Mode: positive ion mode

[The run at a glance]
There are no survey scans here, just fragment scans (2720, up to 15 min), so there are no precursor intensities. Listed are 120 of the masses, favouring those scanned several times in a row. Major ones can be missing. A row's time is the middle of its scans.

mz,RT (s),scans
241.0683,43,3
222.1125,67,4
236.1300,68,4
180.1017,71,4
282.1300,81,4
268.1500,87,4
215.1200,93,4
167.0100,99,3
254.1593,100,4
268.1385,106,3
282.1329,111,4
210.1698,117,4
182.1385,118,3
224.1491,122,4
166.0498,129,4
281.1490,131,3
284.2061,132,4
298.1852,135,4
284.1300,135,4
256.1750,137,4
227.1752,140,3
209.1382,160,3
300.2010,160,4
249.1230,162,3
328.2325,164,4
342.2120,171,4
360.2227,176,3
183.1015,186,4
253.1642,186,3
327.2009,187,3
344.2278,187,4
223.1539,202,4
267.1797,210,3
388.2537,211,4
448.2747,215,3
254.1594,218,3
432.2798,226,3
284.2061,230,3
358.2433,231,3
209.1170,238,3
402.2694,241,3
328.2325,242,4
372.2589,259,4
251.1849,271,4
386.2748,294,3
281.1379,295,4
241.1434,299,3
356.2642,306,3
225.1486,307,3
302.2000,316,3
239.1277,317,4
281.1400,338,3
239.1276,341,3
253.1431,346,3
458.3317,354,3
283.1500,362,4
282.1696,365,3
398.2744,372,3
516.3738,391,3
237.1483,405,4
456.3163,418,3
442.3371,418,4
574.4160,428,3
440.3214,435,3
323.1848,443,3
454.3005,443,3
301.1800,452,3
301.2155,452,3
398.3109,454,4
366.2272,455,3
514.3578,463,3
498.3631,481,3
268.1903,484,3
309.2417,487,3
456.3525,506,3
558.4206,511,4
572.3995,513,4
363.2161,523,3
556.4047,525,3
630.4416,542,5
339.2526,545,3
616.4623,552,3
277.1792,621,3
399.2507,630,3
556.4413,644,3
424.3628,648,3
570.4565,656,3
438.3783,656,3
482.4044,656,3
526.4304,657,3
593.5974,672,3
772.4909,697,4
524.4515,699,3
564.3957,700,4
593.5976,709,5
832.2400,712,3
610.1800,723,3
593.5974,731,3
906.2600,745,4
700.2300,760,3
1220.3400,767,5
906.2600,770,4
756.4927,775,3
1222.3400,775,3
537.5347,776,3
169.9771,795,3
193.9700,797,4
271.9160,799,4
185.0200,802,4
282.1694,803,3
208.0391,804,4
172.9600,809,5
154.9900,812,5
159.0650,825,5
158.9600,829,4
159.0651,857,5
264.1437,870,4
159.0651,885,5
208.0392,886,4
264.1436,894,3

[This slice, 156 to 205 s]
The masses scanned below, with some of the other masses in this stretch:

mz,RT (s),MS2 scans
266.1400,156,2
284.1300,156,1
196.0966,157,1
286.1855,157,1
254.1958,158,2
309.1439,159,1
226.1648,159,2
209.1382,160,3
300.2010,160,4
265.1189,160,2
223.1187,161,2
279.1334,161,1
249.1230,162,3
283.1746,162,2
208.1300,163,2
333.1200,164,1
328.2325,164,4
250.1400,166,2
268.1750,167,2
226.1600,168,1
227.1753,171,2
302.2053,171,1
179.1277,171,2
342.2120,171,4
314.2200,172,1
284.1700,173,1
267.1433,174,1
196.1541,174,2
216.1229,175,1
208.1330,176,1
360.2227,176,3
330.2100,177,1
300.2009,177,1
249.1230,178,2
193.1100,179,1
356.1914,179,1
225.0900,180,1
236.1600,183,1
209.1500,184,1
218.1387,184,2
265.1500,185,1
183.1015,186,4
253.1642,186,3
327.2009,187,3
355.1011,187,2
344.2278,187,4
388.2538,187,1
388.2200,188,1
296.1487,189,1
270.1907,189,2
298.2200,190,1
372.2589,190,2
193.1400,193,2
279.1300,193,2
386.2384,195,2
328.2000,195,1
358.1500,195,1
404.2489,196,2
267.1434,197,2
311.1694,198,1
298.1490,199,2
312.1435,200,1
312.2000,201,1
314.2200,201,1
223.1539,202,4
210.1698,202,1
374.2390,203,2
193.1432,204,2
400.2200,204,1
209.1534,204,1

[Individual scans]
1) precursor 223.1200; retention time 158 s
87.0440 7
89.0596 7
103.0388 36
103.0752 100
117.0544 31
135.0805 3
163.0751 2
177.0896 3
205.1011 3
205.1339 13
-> By mass alone: 103.0752 C5H11O2+, 89.0596 C4H9O2+, 87.0440 C4H7O2+. No confident formula. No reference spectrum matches.

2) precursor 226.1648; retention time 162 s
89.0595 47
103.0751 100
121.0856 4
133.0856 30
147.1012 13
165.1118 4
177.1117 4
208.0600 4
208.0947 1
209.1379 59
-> [M+NH4]+ of C9H20O5, probably COCCOCCOCCOCCO. Estimated probability 0.81. Likely class: Organooxygen compounds.
Candidates for C9H20O5 [M+NH4]+, with the chance of each:
  COCCOCCOCCOCCO, p=81%
  other, p=19%
Annotated peaks:
  89.0595 C4H9O2+
  103.0751 C5H11O2+ from *CCOCCOC
  147.1012 C7H15O3+ from *CCOCCOCCOC
  165.1118 C7H17O4+ (loss of C2H7NO)
  209.1379 C9H21O5+ (loss of NH3)

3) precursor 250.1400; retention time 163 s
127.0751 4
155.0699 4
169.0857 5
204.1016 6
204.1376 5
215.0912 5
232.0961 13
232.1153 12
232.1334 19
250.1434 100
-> By mass alone: 169.0857 C9H13O3+, 155.0699 C8H11O3+, 127.0751 C7H11O2+. No confident formula. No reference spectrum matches.

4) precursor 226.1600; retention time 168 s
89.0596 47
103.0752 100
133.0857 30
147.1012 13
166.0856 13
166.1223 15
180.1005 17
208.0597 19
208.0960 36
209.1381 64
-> No confident formula. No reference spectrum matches.

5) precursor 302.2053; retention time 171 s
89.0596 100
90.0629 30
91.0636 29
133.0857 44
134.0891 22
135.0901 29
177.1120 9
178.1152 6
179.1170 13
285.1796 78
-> Losses from the precursor: NH3 to 285.1796. By mass alone: 89.0596 C4H9O2+. Often a marker: 89.0596 (polyethylene glycol unit); isomers are possible. No confident formula. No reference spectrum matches.

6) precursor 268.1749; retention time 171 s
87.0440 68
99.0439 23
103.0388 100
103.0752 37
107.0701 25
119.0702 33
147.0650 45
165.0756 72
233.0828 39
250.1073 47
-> Best ion formula, uncertain: C11H26NO6+. This spectrum alone may not be enough to confirm it. Estimated probability 0.56.
Annotated peaks:
  87.0440 C4H7O2+
  99.0439 C5H7O2+
  103.0388 C4H7O3+
  103.0752 C5H11O2+ (loss of C6H15NO4)
  107.0701 C4H11O3+ (loss of C7H15NO3)
  119.0702 C5H11O3+ (loss of C6H15NO3)
  147.0650 C6H11O4+
  165.0756 C6H13O5+ (loss of C5H13NO)

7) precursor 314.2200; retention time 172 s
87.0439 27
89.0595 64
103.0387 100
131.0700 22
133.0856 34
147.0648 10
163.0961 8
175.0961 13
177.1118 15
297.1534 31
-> By mass alone: 103.0387 C4H7O3+, 89.0595 C4H9O2+, 87.0439 C4H7O2+. Often a marker: 89.0595 (polyethylene glycol unit); isomers are possible. No confident formula. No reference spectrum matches.

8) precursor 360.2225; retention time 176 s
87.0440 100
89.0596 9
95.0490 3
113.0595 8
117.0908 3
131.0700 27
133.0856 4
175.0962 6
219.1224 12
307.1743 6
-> Best ion formula, uncertain: C14H34NO9+. Another ion of the same compound would help confirm this. Estimated probability 0.88.
Annotated peaks:
  87.0440 C4H7O2+
  89.0596 C4H9O2+
  113.0595 C6H9O2+
  131.0700 C6H11O3+
  175.0962 C8H15O4+
  307.1743 C14H27O7+ (loss of 2 H2O + NH3)

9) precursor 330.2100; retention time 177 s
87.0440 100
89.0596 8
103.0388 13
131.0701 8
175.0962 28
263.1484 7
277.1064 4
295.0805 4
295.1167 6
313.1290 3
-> By mass alone: 131.0701 C6H11O3+, 103.0388 C4H7O3+, 89.0596 C4H9O2+, 87.0440 C4H7O2+. Candidate ion formulas, none certain: C17H32NO3S+, score 0.10. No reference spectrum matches.

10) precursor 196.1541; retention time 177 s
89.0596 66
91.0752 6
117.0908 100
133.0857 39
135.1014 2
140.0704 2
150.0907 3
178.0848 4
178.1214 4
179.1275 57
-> [M+NH4]+ of C8H18O4, probably 2-[2-(2-Ethoxyethoxy)ethoxy]ethanol, CCOCCOCCOCCO. Estimated probability 0.73. Likely class: Organooxygen compounds.
Candidates for C8H18O4 [M+NH4]+, with the chance of each:
  2-[2-(2-Ethoxyethoxy)ethoxy]ethanol, CCOCCOCCOCCO, p=73%
  other, p=27%
Annotated peaks:
  89.0596 C4H9O2+
  91.0752 C4H11O2+ (loss of C4H11NO2)
  117.0908 C6H13O2+ from *CCOCCOCC
  179.1275 C8H19O4+ (loss of NH3)

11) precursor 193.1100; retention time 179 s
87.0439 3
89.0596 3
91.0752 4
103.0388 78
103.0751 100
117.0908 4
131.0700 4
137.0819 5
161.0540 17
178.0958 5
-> No confident formula. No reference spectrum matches.

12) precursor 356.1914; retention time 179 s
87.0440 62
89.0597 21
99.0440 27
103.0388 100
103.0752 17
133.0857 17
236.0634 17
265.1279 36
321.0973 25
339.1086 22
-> Likely formula C14H26O9 ([M+NH4]+, ion C14H30NO9+). Estimated probability 0.76.
Candidates for C14H26O9 [M+NH4]+, with the chance of each:
  CCOC(=O)COCCOCCOCCOCCOCC(=O)O, p=21%
  other, p=79%
Annotated peaks:
  87.0440 C4H7O2+
  89.0597 C4H9O2+
  99.0440 C5H7O2+
  103.0388 C4H7O3+
  103.0752 C5H11O2+
  265.1279 C11H21O7+ (loss of C3H9NO2)

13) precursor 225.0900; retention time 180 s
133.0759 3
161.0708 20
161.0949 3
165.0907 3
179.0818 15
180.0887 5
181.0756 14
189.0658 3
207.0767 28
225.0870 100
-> By mass alone: 133.0759 C8H9N2+. No confident formula. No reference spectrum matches.

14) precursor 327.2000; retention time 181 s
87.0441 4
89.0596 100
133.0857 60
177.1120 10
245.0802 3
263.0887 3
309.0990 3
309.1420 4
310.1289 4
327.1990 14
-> Tentatively heptaethylene glycol, OCCOCCOCCOCCOCCOCCOCCO or a related isomer (C14H30O8, [M+H]+). Estimated probability 0.70.
Candidates for C14H30O8 [M+H]+, with the chance of each:
  heptaethylene glycol, OCCOCCOCCOCCOCCOCCOCCO, p=14%
  other, p=86%
Annotated peaks:
  87.0441 C4H7O2+
  89.0596 C4H9O2+
  177.1120 C8H17O4+ (loss of C6H14O4)
  327.1990 C14H31O8+ (precursor)

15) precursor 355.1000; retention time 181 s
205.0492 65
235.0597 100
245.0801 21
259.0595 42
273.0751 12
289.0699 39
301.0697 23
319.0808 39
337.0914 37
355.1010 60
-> [M+H]+ of C16H18O9; best candidate, uncertain: Biflorin, Cc1cc(=O)c2c(O)c(C3OC(CO)C(O)C(O)C3O)c(O)cc2o1. Estimated probability 0.58. Likely class: Organooxygen compounds.
Candidates for C16H18O9 [M+H]+, with the chance of each:
  Biflorin, Cc1cc(=O)c2c(O)c(C3OC(CO)C(O)C(O)C3O)c(O)cc2o1, p=58%
  Isobiflorin, Cc1cc(=O)c2c(O)cc(O)c(C3OC(CO)C(O)C(O)C3O)c2o1, p=5%
  other, p=37%
Annotated peaks:
  205.0492 C11H9O4+ (loss of C5H10O5)
  235.0597 C12H11O5+ (loss of C4H8O4)
  245.0801 C14H13O4+ (loss of C2H6O5)
  259.0595 C14H11O5+
  273.0751 C15H13O5+
  289.0699 C15H13O6+
  301.0697 C16H13O6+ (loss of 3 H2O)
  319.0808 C16H15O7+ (loss of 2 H2O)
  337.0914 C16H17O8+ (loss of H2O)
  355.1010 C16H19O9+ (precursor)

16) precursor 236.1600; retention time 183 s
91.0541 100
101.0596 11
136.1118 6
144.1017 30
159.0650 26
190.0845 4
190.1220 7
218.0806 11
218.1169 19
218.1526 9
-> Candidate ion formulas, none certain: C9H22N3O4+, score 0.57. Top candidate: [M+H]+ of C9H21N3O4. Assuming C9H22N3O4+: assigned product ions: 144.1017 C7H14NO2+, 101.0596 C5H9O2+, 91.0541 C7H7+. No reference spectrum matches.

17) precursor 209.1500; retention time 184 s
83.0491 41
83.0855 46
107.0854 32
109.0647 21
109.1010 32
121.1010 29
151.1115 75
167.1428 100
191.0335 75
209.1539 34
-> By mass alone: 83.0855 C6H11+. No confident formula. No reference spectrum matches.

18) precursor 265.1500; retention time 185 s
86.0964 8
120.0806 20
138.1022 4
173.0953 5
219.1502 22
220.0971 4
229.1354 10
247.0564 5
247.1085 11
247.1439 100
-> By mass alone: 86.0964 C5H12N+. No confident formula. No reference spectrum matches.

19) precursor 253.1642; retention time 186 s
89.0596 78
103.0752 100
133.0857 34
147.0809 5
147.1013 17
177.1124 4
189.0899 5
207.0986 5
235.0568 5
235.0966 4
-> [M+H]+ of C11H24O6, probably 2,5,8,11,14-Pentaoxahexadecan-16-ol, COCCOCCOCCOCCOCCO. Estimated probability 0.81. Likely class: Organooxygen compounds.
Candidates for C11H24O6 [M+H]+, with the chance of each:
  2,5,8,11,14-Pentaoxahexadecan-16-ol, COCCOCCOCCOCCOCCO, p=81%
  other, p=19%
Annotated peaks:
  89.0596 C4H9O2+ (loss of C7H16O4)
  103.0752 C5H11O2+ from *CCOCCOC
  147.1013 C7H15O3+ from *CCOCCOCCOC

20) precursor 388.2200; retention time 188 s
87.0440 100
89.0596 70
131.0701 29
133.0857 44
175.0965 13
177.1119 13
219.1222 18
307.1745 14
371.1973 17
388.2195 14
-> By mass alone: 131.0701 C6H11O3+, 89.0596 C4H9O2+, 87.0440 C4H7O2+. Often a marker: 89.0596 (polyethylene glycol unit); isomers are possible. Candidate ion formulas, none certain: C19H31N3NaO4+, score 0.21. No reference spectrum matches.

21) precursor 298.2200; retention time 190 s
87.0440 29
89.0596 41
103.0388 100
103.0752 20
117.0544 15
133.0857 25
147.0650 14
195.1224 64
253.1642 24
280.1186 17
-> By mass alone: 89.0596 C4H9O2+, 87.0440 C4H7O2+. Often a marker: 89.0596 (polyethylene glycol unit); isomers are possible. No confident formula. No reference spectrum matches.

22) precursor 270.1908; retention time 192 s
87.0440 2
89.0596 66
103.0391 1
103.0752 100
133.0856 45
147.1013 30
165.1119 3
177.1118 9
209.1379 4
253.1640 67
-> Elutes with scan 19, and together they fit one molecule, C11H24O6, as [M+H]+ there and [M+NH4]+ here. Best structure, with high confidence: 2,5,8,11,14-Pentaoxahexadecan-16-ol, COCCOCCOCCOCCOCCO (C11H24O6, [M+NH4]+). Estimated probability 0.95. Likely class: Organooxygen compounds.
Candidates for C11H24O6 [M+NH4]+, with the chance of each:
  2,5,8,11,14-Pentaoxahexadecan-16-ol, COCCOCCOCCOCCOCCO, p=95%
  other, p=5%
Annotated peaks:
  89.0596 C4H9O2+
  103.0752 C5H11O2+ from *CCOCCOC
  147.1013 C7H15O3+ from *CCOCCOCCOC
  177.1118 C8H17O4+
  253.1640 C11H25O6+ (loss of NH3)

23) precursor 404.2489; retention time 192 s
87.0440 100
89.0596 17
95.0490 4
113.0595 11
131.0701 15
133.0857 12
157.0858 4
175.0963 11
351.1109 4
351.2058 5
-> Best ion formula, uncertain: C16H38NO10+. Another ion of the same compound would help confirm this. Estimated probability 0.78.
Annotated peaks:
  87.0440 C4H7O2+
  89.0596 C4H9O2+
  95.0490 C6H7O+
  113.0595 C6H9O2+
  131.0701 C6H11O3+
  175.0963 C8H15O4+

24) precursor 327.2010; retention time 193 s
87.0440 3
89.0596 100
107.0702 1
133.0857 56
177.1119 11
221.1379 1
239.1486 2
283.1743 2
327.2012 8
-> Ion formula C14H31O8+; adduct and structure open. Estimated probability 1.00. Likely class: Organooxygen compounds.
Annotated peaks:
  89.0596 C4H9O2+
  177.1119 C8H17O4+ (loss of C6H14O4)
  327.2012 C14H31O8+ (precursor)

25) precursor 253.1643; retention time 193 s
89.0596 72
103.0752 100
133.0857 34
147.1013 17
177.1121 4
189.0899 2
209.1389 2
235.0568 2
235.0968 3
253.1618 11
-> Ion formula C11H25O6+; adduct and structure open. Estimated probability 1.00.
Annotated peaks:
  89.0596 C4H9O2+ (loss of C7H16O4)
  103.0752 C5H11O2+ (loss of C6H14O4)
  147.1013 C7H15O3+ (loss of C4H10O3)
  177.1121 C8H17O4+ (loss of C3H8O2)
  253.1618 C11H25O6+ (precursor)

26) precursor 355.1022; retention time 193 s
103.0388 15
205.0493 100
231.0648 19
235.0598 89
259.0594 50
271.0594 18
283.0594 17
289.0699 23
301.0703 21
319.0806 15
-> Ion formula C16H19O9+; adduct and structure open. Estimated probability 1.00. Likely class: Organooxygen compounds.
Annotated peaks:
  103.0388 C4H7O3+
  205.0493 C11H9O4+ (loss of C5H10O5)
  231.0648 C13H11O4+ (loss of C3H8O5)
  235.0598 C12H11O5+ (loss of C4H8O4)
  259.0594 C14H11O5+
  271.0594 C15H11O5+
  283.0594 C16H11O5+
  289.0699 C15H13O6+
  301.0703 C16H13O6+ (loss of 3 H2O)
  319.0806 C16H15O7+ (loss of 2 H2O)

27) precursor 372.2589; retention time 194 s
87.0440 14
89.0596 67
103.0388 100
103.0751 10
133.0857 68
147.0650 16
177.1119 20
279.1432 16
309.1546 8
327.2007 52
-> Likely formula C16H34O8 ([M+NH4]+, ion C16H38NO8+). Estimated probability 0.83.
Candidates for C16H34O8 [M+NH4]+, with the chance of each:
  CCOCCOCCOCCOCCOCCOCCOCCO, p=13%
  other, p=87%
Annotated peaks:
  87.0440 C4H7O2+
  89.0596 C4H9O2+
  103.0388 C4H7O3+
  103.0751 C5H11O2+
  147.0650 C6H11O4+
  177.1119 C8H17O4+
  327.2007 C14H31O8+ (loss of C2H7N)

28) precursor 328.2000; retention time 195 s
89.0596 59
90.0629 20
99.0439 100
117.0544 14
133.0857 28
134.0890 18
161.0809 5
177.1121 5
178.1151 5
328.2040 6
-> By mass alone: 117.0544 C5H9O3+, 99.0439 C5H7O2+, 89.0596 C4H9O2+. Often a marker: 89.0596 (polyethylene glycol unit); isomers are possible. No confident formula. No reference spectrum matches.

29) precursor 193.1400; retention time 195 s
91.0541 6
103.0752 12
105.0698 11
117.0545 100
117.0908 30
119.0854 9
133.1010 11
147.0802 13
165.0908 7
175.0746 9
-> By mass alone: 117.0908 C6H13O2+. No confident formula. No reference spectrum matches.

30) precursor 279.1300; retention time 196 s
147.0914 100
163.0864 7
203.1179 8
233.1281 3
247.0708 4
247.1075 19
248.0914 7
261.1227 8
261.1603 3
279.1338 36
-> Candidate ion formulas, none certain: C9H19N4O6+, score 0.11. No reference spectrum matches.

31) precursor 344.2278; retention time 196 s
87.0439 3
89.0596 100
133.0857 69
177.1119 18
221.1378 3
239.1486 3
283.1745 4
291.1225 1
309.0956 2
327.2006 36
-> This mass peaks at the same time as that of scan 14, and together they fit one molecule, C14H30O8, as [M+H]+ there and [M+NH4]+ here. Best structure, with high confidence: heptaethylene glycol, OCCOCCOCCOCCOCCOCCOCCO (C14H30O8, [M+NH4]+). Estimated probability 0.96. Likely class: Organooxygen compounds.
Candidates for C14H30O8 [M+NH4]+, with the chance of each:
  heptaethylene glycol, OCCOCCOCCOCCOCCOCCOCCO, p=96%
  other, p=4%
Annotated peaks:
  89.0596 C4H9O2+ from *CCOCCO
  177.1119 C8H17O4+ from *CCOCCOCCOCCO
  327.2006 C14H31O8+ (loss of NH3)

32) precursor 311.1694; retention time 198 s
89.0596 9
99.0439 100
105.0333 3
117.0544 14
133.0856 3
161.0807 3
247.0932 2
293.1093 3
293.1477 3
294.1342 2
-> Likely formula C13H26O8 ([M+H]+, ion C13H27O8+). Estimated probability 0.84.
Candidates for C13H26O8 [M+H]+, with the chance of each:
  O=C(O)CCOCCOCCOCCOCCOCCO, p=18%
  O=C(CCOCCOCCOCCOCCO)OCCO (in silico), p=8%
  O=C(CCOCCOCCOCCO)OCCOCCO (in silico), p=3%
  other, p=71%
Annotated peaks:
  89.0596 C4H9O2+
  99.0439 C5H7O2+
  117.0544 C5H9O3+ (loss of C8H18O5)

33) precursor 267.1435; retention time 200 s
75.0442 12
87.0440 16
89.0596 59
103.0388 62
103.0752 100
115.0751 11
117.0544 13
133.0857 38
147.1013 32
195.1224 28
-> Likely formula C11H22O7 ([M+H]+, ion C11H23O7+). Estimated probability 0.96. Likely class: Carboxylic acids and derivatives.
Annotated peaks:
  75.0442 C3H7O2+ (loss of C8H16O5)
  87.0440 C4H7O2+ (loss of C7H16O5)
  89.0596 C4H9O2+ (loss of C7H14O5)
  103.0388 C4H7O3+ (loss of C7H16O4)
  103.0752 C5H11O2+ (loss of C6H12O5)
  115.0751 C6H11O2+ (loss of C5H12O5)
  117.0544 C5H9O3+ (loss of C6H14O4)
  147.1013 C7H15O3+ (loss of C4H8O4)
  195.1224 C8H19O5+ (loss of C3H4O2)

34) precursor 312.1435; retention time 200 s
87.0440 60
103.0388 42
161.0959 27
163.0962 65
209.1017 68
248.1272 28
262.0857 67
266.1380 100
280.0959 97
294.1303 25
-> Losses from the precursor: CH2O2 to 266.1380, CH2O2 + H2O to 248.1272. By mass alone: 163.0962 C7H15O4+, 103.0388 C4H7O3+, 87.0440 C4H7O2+. No confident formula. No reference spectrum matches.

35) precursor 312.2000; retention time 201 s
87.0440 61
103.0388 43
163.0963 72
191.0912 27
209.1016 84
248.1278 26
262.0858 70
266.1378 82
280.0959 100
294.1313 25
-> By mass alone: 163.0963 C7H15O4+, 103.0388 C4H7O3+, 87.0440 C4H7O2+. No confident formula. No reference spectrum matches.

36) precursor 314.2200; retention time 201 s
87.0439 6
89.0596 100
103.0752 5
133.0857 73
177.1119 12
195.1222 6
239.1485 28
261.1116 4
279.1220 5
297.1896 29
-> By mass alone: 89.0596 C4H9O2+, 87.0439 C4H7O2+. Often a marker: 89.0596 (polyethylene glycol unit); isomers are possible. No confident formula. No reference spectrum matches.

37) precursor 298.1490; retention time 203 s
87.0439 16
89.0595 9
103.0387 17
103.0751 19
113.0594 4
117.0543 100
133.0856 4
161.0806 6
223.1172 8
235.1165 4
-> [M+NH4]+ of C11H20O8; best candidate, uncertain: COC(=O)COCCOCCOCCOCC(=O)O. Estimated probability 0.56. Likely class: Carboxylic acids and derivatives.
Candidates for C11H20O8 [M+NH4]+, with the chance of each:
  COC(=O)COCCOCCOCCOCC(=O)O, p=56%
  other, p=44%
Annotated peaks:
  87.0439 C4H7O2+
  89.0595 C4H9O2+
  103.0387 C4H7O3+ (loss of C7H17NO5)
  103.0751 C5H11O2+ (loss of C6H13NO6)
  113.0594 C6H9O2+
  117.0543 C5H9O3+ (loss of C6H15NO5)
  161.0806 C7H13O4+ (loss of C4H11NO4)
  223.1172 C9H19O6+ (loss of C2H5NO2)
  235.1165 C10H19O6+ (loss of CH5NO2)

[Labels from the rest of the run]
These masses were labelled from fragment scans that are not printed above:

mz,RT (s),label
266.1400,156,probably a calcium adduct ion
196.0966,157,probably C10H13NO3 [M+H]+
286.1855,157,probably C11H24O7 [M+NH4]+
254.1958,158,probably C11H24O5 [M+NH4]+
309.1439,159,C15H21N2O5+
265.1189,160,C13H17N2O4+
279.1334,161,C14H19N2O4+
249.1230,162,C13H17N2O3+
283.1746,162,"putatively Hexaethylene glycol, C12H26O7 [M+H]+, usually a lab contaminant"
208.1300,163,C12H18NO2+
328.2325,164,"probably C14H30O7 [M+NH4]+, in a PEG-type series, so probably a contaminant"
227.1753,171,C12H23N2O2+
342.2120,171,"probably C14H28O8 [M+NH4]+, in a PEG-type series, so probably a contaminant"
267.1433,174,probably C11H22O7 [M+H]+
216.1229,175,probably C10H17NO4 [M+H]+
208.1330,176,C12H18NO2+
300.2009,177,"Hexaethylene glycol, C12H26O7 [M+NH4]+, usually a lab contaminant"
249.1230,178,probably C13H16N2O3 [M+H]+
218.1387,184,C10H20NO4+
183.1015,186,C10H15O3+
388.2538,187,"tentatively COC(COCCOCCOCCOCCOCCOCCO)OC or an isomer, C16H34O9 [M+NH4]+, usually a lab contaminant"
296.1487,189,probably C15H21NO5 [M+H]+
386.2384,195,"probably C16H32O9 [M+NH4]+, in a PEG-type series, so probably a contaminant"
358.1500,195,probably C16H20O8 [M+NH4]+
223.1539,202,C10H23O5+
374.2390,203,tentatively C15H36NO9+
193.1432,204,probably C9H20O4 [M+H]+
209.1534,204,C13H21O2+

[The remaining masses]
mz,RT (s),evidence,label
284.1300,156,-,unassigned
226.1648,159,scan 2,"likely COCCOCCOCCOCCO, C9H20O5 [M+NH4]+, usually a lab contaminant"
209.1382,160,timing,"probably [M+H]+ of the molecule that gives 226.1648 (likely COCCOCCOCCOCCO), usually a lab contaminant"
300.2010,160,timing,"probably [M+NH4]+ of the molecule that gives 283.1746 (putatively Hexaethylene glycol), usually a lab contaminant"
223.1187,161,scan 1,unassigned
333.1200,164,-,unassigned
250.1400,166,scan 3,unassigned
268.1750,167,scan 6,tentatively C11H26NO6+
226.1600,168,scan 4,unassigned
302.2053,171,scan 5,unassigned
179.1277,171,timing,"probably [M+H]+ of the molecule that gives 196.1541 (likely 2-[2-(2-Ethoxyethoxy)ethoxy]ethanol), usually a lab contaminant"
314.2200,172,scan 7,unassigned
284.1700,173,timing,probably [M+NH4]+ of the molecule that gives 267.1433 (C11H22O7)
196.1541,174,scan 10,"likely 2-[2-(2-Ethoxyethoxy)ethoxy]ethanol, C8H18O4 [M+NH4]+, usually a lab contaminant"
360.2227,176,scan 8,"tentatively C14H34NO9+, in a PEG-type series, so probably a contaminant"
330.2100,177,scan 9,unassigned
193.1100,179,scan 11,unassigned
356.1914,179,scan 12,probably C14H26O9 [M+NH4]+
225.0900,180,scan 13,unassigned
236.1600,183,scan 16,unassigned
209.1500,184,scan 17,unassigned
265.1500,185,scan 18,unassigned
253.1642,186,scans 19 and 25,"likely 2,5,8,11,14-Pentaoxahexadecan-16-ol, C11H24O6 [M+H]+, usually a lab contaminant"
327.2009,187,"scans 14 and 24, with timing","probably [M+H]+ of the molecule that gives 344.2278 (heptaethylene glycol), usually a lab contaminant"
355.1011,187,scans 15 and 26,"tentatively Biflorin, C16H18O9 [M+H]+"
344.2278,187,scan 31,"heptaethylene glycol, C14H30O8 [M+NH4]+, usually a lab contaminant"
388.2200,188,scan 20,unassigned
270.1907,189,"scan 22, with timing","probably [M+NH4]+ of the molecule that gives 253.1642 (likely 2,5,8,11,14-Pentaoxahexadecan-16-ol), usually a lab contaminant"
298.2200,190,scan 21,unassigned
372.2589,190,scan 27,"probably C16H34O8 [M+NH4]+, in a PEG-type series, so probably a contaminant"
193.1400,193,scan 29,unassigned
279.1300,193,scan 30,unassigned
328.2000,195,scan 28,unassigned
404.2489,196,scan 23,"tentatively C16H38NO10+, in a PEG-type series, so probably a contaminant"
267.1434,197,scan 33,probably C11H22O7 [M+H]+
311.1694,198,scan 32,probably C13H26O8 [M+H]+
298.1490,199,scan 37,"tentatively COC(=O)COCCOCCOCCOCC(=O)O, C11H20O8 [M+NH4]+, usually a lab contaminant"
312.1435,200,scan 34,unassigned
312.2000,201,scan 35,unassigned
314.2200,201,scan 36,unassigned
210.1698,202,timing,probably [M+NH4]+ of the molecule that gives 193.1432 (C9H20O4)
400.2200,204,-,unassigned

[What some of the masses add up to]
- At 159 s, 2 masses probably come from one molecule, likely COCCOCCOCCOCCO (C9H20O5), usually a lab contaminant: 226.1648 [M+NH4]+ and 209.1382 [M+H]+.
- At 162 s, 2 masses probably come from one molecule, putatively Hexaethylene glycol (C12H26O7), usually a lab contaminant: 283.1746 [M+H]+ and 300.2010 [M+NH4]+.
- At 174 s, 2 masses probably come from one molecule, C11H22O7: 267.1433 [M+H]+ and 284.1700 [M+NH4]+.
- At 174 s, 2 masses probably come from one molecule, likely 2-[2-(2-Ethoxyethoxy)ethoxy]ethanol (C8H18O4), usually a lab contaminant: 196.1541 [M+NH4]+ and 179.1277 [M+H]+.
- At 186 s, 2 masses probably come from one molecule, likely 2,5,8,11,14-Pentaoxahexadecan-16-ol (C11H24O6), usually a lab contaminant: 253.1642 [M+H]+ and 270.1907 [M+NH4]+.
- At 187 s, 2 masses probably come from one molecule, heptaethylene glycol (C14H30O8), usually a lab contaminant: 344.2278 [M+NH4]+ and 327.2009 [M+H]+.
- At 204 s, 2 masses probably come from one molecule, C9H20O4: 193.1432 [M+H]+ and 210.1698 [M+NH4]+.